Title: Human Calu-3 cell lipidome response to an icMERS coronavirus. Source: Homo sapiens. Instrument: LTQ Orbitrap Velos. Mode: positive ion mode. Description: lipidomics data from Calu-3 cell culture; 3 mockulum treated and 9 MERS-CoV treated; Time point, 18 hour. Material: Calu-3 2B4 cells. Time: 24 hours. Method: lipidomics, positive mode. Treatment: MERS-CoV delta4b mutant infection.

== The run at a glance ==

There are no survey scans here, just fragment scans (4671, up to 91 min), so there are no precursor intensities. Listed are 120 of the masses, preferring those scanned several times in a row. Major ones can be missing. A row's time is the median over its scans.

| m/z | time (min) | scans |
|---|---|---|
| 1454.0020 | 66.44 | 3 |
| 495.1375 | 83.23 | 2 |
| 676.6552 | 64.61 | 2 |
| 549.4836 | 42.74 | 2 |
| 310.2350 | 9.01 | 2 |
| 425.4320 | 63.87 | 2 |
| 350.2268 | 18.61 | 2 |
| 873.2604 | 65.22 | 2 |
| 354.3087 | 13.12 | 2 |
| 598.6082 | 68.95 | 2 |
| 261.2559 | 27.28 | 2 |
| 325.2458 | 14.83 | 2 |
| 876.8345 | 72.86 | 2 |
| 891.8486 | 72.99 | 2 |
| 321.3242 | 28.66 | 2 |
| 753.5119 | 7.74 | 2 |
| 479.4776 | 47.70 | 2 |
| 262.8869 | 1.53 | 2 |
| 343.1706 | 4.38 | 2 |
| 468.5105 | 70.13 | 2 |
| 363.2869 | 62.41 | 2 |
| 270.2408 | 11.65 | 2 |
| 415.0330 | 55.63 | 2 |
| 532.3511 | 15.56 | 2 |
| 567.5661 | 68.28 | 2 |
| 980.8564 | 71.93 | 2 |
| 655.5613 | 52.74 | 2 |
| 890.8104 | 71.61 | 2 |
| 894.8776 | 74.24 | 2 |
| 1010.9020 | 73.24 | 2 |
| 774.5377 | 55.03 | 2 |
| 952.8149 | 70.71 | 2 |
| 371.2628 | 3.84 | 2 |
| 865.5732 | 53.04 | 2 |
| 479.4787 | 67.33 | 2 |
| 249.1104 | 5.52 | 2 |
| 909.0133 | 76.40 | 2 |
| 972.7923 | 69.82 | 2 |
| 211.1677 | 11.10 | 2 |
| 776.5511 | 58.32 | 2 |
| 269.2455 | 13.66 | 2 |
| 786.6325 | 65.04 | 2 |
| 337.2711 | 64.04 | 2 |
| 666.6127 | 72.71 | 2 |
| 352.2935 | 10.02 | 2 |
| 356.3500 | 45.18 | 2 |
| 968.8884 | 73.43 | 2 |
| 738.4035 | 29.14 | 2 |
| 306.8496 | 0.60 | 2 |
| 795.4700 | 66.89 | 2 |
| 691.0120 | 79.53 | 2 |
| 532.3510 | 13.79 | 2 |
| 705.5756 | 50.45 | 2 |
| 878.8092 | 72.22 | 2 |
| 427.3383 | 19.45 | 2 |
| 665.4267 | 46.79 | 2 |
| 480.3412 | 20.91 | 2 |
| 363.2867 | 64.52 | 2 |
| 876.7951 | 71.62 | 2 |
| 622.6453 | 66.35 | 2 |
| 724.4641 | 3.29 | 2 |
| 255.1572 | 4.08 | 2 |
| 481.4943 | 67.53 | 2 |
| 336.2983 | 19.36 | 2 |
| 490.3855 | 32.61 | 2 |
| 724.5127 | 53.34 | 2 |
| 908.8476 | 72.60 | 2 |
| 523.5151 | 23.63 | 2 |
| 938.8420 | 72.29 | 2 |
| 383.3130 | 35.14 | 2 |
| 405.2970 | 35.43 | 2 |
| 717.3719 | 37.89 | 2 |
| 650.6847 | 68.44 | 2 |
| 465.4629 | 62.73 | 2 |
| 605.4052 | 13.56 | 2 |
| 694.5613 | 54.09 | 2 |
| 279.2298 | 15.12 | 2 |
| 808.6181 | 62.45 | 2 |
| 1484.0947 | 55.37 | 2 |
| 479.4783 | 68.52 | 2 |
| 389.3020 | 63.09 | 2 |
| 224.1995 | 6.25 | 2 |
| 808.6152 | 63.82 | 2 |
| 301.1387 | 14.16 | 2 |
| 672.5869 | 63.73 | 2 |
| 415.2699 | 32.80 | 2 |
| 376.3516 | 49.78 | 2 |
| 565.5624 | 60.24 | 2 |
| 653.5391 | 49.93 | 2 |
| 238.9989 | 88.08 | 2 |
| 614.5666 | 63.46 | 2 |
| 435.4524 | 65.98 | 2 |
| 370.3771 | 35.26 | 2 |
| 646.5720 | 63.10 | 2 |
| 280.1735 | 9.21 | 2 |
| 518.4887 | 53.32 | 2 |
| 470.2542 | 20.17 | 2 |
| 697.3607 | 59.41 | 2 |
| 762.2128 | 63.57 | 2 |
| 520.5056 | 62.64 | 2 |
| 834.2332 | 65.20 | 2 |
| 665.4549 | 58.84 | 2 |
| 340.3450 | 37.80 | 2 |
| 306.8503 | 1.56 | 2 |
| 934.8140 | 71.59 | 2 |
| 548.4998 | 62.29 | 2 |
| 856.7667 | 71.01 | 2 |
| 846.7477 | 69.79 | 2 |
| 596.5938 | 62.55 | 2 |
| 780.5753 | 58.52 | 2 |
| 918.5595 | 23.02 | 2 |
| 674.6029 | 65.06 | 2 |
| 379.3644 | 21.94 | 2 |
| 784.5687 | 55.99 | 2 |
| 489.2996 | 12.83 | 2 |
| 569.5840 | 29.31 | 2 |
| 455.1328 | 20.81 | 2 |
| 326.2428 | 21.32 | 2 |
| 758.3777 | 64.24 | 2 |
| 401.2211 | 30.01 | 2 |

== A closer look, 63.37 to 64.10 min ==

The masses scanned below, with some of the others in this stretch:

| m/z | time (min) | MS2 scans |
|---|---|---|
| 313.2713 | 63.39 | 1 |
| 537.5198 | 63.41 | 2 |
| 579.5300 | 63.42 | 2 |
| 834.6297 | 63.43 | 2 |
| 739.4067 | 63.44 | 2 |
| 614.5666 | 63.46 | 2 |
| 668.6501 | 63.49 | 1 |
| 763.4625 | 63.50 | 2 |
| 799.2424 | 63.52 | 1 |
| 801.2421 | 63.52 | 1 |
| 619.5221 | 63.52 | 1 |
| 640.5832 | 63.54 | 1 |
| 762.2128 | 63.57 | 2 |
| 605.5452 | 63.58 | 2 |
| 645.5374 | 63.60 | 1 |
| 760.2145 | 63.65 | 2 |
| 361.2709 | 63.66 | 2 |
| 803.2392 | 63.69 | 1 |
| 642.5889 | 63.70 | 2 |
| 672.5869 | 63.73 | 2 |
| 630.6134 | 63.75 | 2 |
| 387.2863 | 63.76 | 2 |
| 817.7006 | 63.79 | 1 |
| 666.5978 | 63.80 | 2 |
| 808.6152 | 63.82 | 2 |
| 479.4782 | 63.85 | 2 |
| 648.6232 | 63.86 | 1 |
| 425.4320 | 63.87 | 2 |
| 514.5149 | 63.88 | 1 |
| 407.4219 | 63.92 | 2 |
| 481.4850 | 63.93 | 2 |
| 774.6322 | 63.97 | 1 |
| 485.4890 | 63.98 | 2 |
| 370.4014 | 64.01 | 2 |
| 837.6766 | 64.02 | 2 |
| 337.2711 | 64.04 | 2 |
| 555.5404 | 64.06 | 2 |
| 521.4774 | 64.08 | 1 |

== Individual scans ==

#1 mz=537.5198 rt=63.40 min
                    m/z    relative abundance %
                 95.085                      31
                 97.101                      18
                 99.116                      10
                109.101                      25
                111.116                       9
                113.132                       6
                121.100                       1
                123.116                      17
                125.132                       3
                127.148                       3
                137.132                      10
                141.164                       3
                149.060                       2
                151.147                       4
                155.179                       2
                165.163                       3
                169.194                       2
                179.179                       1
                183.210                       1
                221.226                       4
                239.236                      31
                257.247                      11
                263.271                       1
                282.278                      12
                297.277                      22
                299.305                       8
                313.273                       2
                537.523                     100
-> Tentative formulas, best first: C35H69O3+ 0.83. Top candidate: [M+H]+ of C35H68O3. Assuming C35H69O3+: assigned product ions: 313.273 C19H37O3+, 297.277 C19H37O2+, 257.247 C16H33O2+, 239.236 C16H31O+, 221.226 C16H29+, 183.210 C13H27+, 179.179 C13H23+, 169.194 C12H25+, 165.163 C12H21+, 155.179 C11H23+, 151.147 C11H19+, 141.164 C10H21+, 137.132 C10H17+, 127.148 C9H19+, 125.132 C9H17+, 123.116 C9H15+, 121.100 C9H13+, 113.132 C8H17+, 111.116 C8H15+, 109.101 C8H13+, 99.116 C7H15+, 97.101 C7H13+, 95.085 C7H11+.

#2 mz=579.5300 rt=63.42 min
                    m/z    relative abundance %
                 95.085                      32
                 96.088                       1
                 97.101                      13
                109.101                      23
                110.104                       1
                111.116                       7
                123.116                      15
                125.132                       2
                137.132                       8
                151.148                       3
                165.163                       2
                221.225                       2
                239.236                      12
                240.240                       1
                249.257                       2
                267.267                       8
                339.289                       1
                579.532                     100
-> Ion formula C37H71O4+; adduct and structure open. Likely class: Glycerolipids.
Peak formulas, by exact mass:
  579.532 C37H71O4+ precursor
  267.267 C18H35O+
  249.257 C18H33+
  239.236 C16H31O+
  221.225 C16H29+
  165.163 C12H21+
  151.148 C11H19+
  137.132 C10H17+
  125.132 C9H17+
  123.116 C9H15+
  111.116 C8H15+
  109.101 C8H13+
  97.101 C7H13+
  95.085 C7H11+

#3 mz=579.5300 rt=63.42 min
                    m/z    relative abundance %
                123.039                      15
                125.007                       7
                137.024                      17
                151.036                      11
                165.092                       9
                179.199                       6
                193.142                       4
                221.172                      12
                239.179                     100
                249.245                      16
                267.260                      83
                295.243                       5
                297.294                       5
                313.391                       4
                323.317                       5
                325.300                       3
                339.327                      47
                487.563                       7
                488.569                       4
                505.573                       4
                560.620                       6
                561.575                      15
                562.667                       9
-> Ion formula C37H71O4+; adduct and structure open. This scan alone may not settle the call.

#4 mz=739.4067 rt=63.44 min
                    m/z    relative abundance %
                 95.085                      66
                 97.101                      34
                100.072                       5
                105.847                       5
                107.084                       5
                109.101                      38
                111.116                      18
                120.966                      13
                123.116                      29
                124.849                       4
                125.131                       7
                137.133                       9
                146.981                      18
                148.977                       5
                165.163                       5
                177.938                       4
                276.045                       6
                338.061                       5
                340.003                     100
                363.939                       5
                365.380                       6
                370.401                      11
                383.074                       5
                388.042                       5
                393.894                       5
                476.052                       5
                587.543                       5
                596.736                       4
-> Fragments with one fitting formula: 165.163 C12H21+, 137.133 C10H17+, 123.116 C9H15+, 111.116 C8H15+, 109.101 C8H13+, 97.101 C7H13+, 95.085 C7H11+.

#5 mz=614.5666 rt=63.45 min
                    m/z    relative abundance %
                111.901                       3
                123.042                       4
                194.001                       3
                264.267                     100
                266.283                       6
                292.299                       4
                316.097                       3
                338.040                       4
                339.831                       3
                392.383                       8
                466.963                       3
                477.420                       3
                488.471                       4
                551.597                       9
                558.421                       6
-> Ion formula C37H76NO5+; adduct and structure open. Likely class: Glycerolipids. This scan alone may not settle the call.
Peak formulas, by exact mass:
  292.299 C20H38N+
  266.283 C18H36N+
  264.267 C18H34N+

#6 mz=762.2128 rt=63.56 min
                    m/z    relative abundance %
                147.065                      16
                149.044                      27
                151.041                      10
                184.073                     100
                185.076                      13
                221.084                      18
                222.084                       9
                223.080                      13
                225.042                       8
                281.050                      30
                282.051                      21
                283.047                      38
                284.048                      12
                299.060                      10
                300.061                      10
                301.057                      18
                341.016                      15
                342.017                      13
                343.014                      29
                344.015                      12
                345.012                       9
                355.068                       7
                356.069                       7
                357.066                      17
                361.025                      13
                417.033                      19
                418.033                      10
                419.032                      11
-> Fragments with one fitting formula: 149.044 C5H9O5+, 147.065 C6H11O4+.

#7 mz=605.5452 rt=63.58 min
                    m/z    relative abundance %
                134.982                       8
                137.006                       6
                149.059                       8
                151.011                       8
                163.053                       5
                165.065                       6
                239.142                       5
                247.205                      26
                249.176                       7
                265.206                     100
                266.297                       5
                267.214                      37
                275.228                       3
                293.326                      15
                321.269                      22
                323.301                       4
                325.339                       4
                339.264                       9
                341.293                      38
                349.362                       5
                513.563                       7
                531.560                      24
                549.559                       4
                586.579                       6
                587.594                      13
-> Ion formula probably C39H73O4+. This scan alone may not settle the call.

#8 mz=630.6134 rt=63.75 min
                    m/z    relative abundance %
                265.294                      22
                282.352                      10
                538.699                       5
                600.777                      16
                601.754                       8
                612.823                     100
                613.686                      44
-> Reads as inorganic or metal-containing ion.

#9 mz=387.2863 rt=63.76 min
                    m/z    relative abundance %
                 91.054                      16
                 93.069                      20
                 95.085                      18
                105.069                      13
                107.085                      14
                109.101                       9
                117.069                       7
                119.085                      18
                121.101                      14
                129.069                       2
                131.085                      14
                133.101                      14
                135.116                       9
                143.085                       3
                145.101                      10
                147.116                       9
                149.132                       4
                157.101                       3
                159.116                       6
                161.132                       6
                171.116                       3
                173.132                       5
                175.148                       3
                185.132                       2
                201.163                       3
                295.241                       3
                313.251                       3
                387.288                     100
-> Ion formula C25H39O3+; adduct and structure open.
Peak formulas, by exact mass:
  387.288 C25H39O3+ precursor
  313.251 C22H33O+ loss of C3H6O2
  295.241 C22H31+ loss of C3H8O3
  201.163 C15H21+ loss of C10H18O3
  185.132 C14H17+
  175.148 C13H19+
  173.132 C13H17+
  171.116 C13H15+
  161.132 C12H17+
  159.116 C12H15+
  157.101 C12H13+
  149.132 C11H17+
  147.116 C11H15+
  145.101 C11H13+
  143.085 C11H11+
  135.116 C10H15+
  133.101 C10H13+
  131.085 C10H11+
  129.069 C10H9+
  121.101 C9H13+
  119.085 C9H11+
  117.069 C9H9+
  109.101 C8H13+
  107.085 C8H11+
  105.069 C8H9+
  95.085 C7H11+
  93.069 C7H9+
  91.054 C7H7+

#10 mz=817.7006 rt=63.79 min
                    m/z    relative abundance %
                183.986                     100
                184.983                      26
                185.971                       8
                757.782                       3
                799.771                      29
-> Ion formula probably C47H96N2O6P+. What was isolated is the M+2 isotope of that ion.

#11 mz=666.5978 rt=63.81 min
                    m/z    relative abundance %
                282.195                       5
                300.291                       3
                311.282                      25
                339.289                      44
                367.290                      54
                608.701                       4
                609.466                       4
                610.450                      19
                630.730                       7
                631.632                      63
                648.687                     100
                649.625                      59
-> Ion formula probably C41H80NO5+. Much of the strong signal is not assigned to this ion.

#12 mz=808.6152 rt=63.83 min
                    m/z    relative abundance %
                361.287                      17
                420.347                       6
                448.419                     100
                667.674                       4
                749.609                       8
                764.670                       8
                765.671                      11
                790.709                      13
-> Ion formula C47H87NO7P+; adduct and structure open. Likely class: Glycerophospholipids. This scan alone may not settle the call.
Peak formulas, by exact mass:
  420.347 C26H46NO3+
  361.287 C27H37+

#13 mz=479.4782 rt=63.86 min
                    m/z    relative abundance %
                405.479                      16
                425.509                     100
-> Ion formula probably C32H63O2+. This scan alone may not settle the call. Much of the strong signal is not assigned to this ion.

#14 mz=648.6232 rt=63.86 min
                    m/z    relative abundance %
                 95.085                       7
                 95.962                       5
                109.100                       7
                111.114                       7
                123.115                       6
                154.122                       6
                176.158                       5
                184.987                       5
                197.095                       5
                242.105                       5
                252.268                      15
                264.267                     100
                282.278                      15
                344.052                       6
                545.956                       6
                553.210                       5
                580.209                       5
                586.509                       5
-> Lipid: Cer 18:1;O2/24:1 (C42H81NO3, [M+H]+).
Peak formulas, by exact mass:
  282.278 C18H36NO+
  264.267 C18H34N+
  252.268 C17H34N+
  154.122 C9H16NO+
  109.100 C8H13+
  95.085 C7H11+

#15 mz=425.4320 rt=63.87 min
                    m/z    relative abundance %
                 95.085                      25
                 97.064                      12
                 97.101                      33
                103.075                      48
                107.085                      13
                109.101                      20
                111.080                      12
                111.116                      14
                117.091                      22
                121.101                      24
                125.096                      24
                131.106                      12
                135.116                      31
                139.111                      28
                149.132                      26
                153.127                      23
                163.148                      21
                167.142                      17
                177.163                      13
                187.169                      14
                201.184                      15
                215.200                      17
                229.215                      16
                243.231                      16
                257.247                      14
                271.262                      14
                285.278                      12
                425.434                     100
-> Ion formula C28H57O2+; adduct and structure open.
Peak formulas, by exact mass:
  425.434 C28H57O2+ precursor
  285.278 C18H37O2+ loss of C10H20
  271.262 C17H35O2+ loss of C11H22
  257.247 C16H33O2+ loss of C12H24
  243.231 C15H31O2+ loss of C13H26
  229.215 C14H29O2+ loss of C14H28
  215.200 C13H27O2+
  201.184 C12H25O2+
  187.169 C11H23O2+
  177.163 C13H21+
  167.142 C11H19O+
  163.148 C12H19+
  153.127 C10H17O+
  149.132 C11H17+
  139.111 C9H15O+
  135.116 C10H15+
  131.106 C7H15O2+
  125.096 C8H13O+
  121.101 C9H13+
  117.091 C6H13O2+
  111.116 C8H15+
  111.080 C7H11O+
  109.101 C8H13+
  107.085 C8H11+
  103.075 C5H11O2+
  97.101 C7H13+
  97.064 C6H9O+
  95.085 C7H11+

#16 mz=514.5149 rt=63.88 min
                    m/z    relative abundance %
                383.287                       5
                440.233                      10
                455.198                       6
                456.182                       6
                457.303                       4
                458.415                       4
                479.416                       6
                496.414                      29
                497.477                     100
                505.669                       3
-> Ion formula probably C32H68NO3+. This scan alone may not settle the call.

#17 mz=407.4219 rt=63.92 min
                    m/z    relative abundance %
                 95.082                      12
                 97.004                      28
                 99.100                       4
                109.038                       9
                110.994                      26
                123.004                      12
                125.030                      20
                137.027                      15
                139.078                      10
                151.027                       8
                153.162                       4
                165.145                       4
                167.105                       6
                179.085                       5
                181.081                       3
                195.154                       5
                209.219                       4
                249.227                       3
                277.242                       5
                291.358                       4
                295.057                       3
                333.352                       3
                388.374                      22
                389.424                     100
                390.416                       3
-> Ion formula C28H55O+; adduct and structure open. This scan alone may not settle the call. Much of the strong signal is not assigned to this ion.

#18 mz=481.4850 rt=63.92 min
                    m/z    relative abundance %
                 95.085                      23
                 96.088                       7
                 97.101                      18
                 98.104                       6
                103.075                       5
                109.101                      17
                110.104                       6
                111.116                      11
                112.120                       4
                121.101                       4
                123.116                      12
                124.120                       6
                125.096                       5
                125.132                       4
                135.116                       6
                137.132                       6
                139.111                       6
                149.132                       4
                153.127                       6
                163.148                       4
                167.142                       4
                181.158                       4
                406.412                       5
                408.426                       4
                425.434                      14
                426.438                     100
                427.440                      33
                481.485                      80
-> Fragments with one fitting formula: 153.127 C10H17O+, 139.111 C9H15O+, 137.132 C10H17+, 135.116 C10H15+, 125.096 C8H13O+, 123.116 C9H15+, 111.116 C8H15+, 109.101 C8H13+, 97.101 C7H13+, 95.085 C7H11+.

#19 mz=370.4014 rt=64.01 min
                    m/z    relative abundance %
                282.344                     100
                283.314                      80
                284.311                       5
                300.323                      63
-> Ion formula C24H52NO+; adduct and structure open. This scan alone may not settle the call. Much of the strong signal is not assigned to this ion.

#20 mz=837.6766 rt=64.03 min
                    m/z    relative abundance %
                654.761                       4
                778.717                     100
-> Ion formula C47H95N2NaO6P+; adduct and structure open. This scan alone may not settle the call.

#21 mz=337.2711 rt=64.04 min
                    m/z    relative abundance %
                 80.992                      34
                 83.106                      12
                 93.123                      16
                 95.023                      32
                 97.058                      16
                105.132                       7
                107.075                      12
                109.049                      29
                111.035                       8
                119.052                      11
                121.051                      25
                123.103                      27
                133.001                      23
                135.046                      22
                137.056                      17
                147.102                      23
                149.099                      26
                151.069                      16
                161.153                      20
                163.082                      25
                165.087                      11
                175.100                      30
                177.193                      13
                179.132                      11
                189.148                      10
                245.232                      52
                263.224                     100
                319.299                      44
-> Ion formula C21H37O3+; adduct and structure open. This scan alone may not settle the call. Much of the strong signal is not assigned to this ion.

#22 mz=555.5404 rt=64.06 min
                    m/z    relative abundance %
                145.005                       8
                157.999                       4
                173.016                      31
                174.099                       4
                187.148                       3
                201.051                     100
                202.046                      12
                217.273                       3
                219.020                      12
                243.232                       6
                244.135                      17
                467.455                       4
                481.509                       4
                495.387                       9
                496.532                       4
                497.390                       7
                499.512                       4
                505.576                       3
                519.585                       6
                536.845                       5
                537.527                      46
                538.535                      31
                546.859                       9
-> Ion formula probably C34H71N2O3+. This scan alone may not settle the call.

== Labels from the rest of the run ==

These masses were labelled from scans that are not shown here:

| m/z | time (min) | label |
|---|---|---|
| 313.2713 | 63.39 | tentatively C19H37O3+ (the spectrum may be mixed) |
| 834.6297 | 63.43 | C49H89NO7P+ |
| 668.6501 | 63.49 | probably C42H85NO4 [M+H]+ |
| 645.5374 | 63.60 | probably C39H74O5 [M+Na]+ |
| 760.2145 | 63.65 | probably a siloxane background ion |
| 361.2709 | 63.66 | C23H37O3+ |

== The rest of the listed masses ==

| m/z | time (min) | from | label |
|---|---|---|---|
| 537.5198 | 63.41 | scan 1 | unassigned |
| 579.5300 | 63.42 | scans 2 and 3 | C37H71O4+ |
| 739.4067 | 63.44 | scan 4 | unassigned |
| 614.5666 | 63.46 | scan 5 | probably C37H76NO5+ |
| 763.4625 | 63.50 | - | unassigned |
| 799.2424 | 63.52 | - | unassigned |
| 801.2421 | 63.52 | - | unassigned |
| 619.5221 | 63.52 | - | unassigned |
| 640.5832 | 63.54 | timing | probably [M+NH4]+ of the molecule that gives 645.5374 (C39H74O5) |
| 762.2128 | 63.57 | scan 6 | unassigned |
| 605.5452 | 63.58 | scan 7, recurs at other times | tentatively C39H73O4+ (perhaps background, or a peak's tail) |
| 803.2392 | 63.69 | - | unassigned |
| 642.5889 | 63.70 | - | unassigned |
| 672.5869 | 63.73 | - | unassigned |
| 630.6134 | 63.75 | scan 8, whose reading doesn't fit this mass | unassigned |
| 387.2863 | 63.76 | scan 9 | C25H39O3+ |
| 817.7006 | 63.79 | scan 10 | perhaps an isotope peak of C47H96N2O6P+ |
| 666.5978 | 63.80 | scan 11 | tentatively C41H80NO5+ (the spectrum may be mixed) |
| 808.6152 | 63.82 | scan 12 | probably C47H87NO7P+ |
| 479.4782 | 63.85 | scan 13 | tentatively C32H63O2+ (the spectrum may be mixed) |
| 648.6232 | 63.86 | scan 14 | Cer 18:1;O2/24:1, C42H81NO3 [M+H]+ |
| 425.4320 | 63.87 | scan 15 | C28H57O2+ |
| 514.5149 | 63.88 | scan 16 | tentatively C32H68NO3+ |
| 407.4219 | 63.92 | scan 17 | probably C28H55O+ (the spectrum may be mixed) |
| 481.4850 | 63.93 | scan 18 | unassigned |
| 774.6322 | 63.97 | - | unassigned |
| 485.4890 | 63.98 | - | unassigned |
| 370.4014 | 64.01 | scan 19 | probably C24H52NO+ (the spectrum may be mixed) |
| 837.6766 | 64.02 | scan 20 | probably C47H95N2NaO6P+ |
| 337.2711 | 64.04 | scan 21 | probably C21H37O3+ (the spectrum may be mixed) |
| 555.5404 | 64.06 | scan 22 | tentatively C34H71N2O3+ |
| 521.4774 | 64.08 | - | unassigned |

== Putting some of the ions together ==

- At 63.60 min, 2 masses probably come from one molecule, C39H74O5: 645.5374 [M+Na]+ and 640.5832 [M+NH4]+.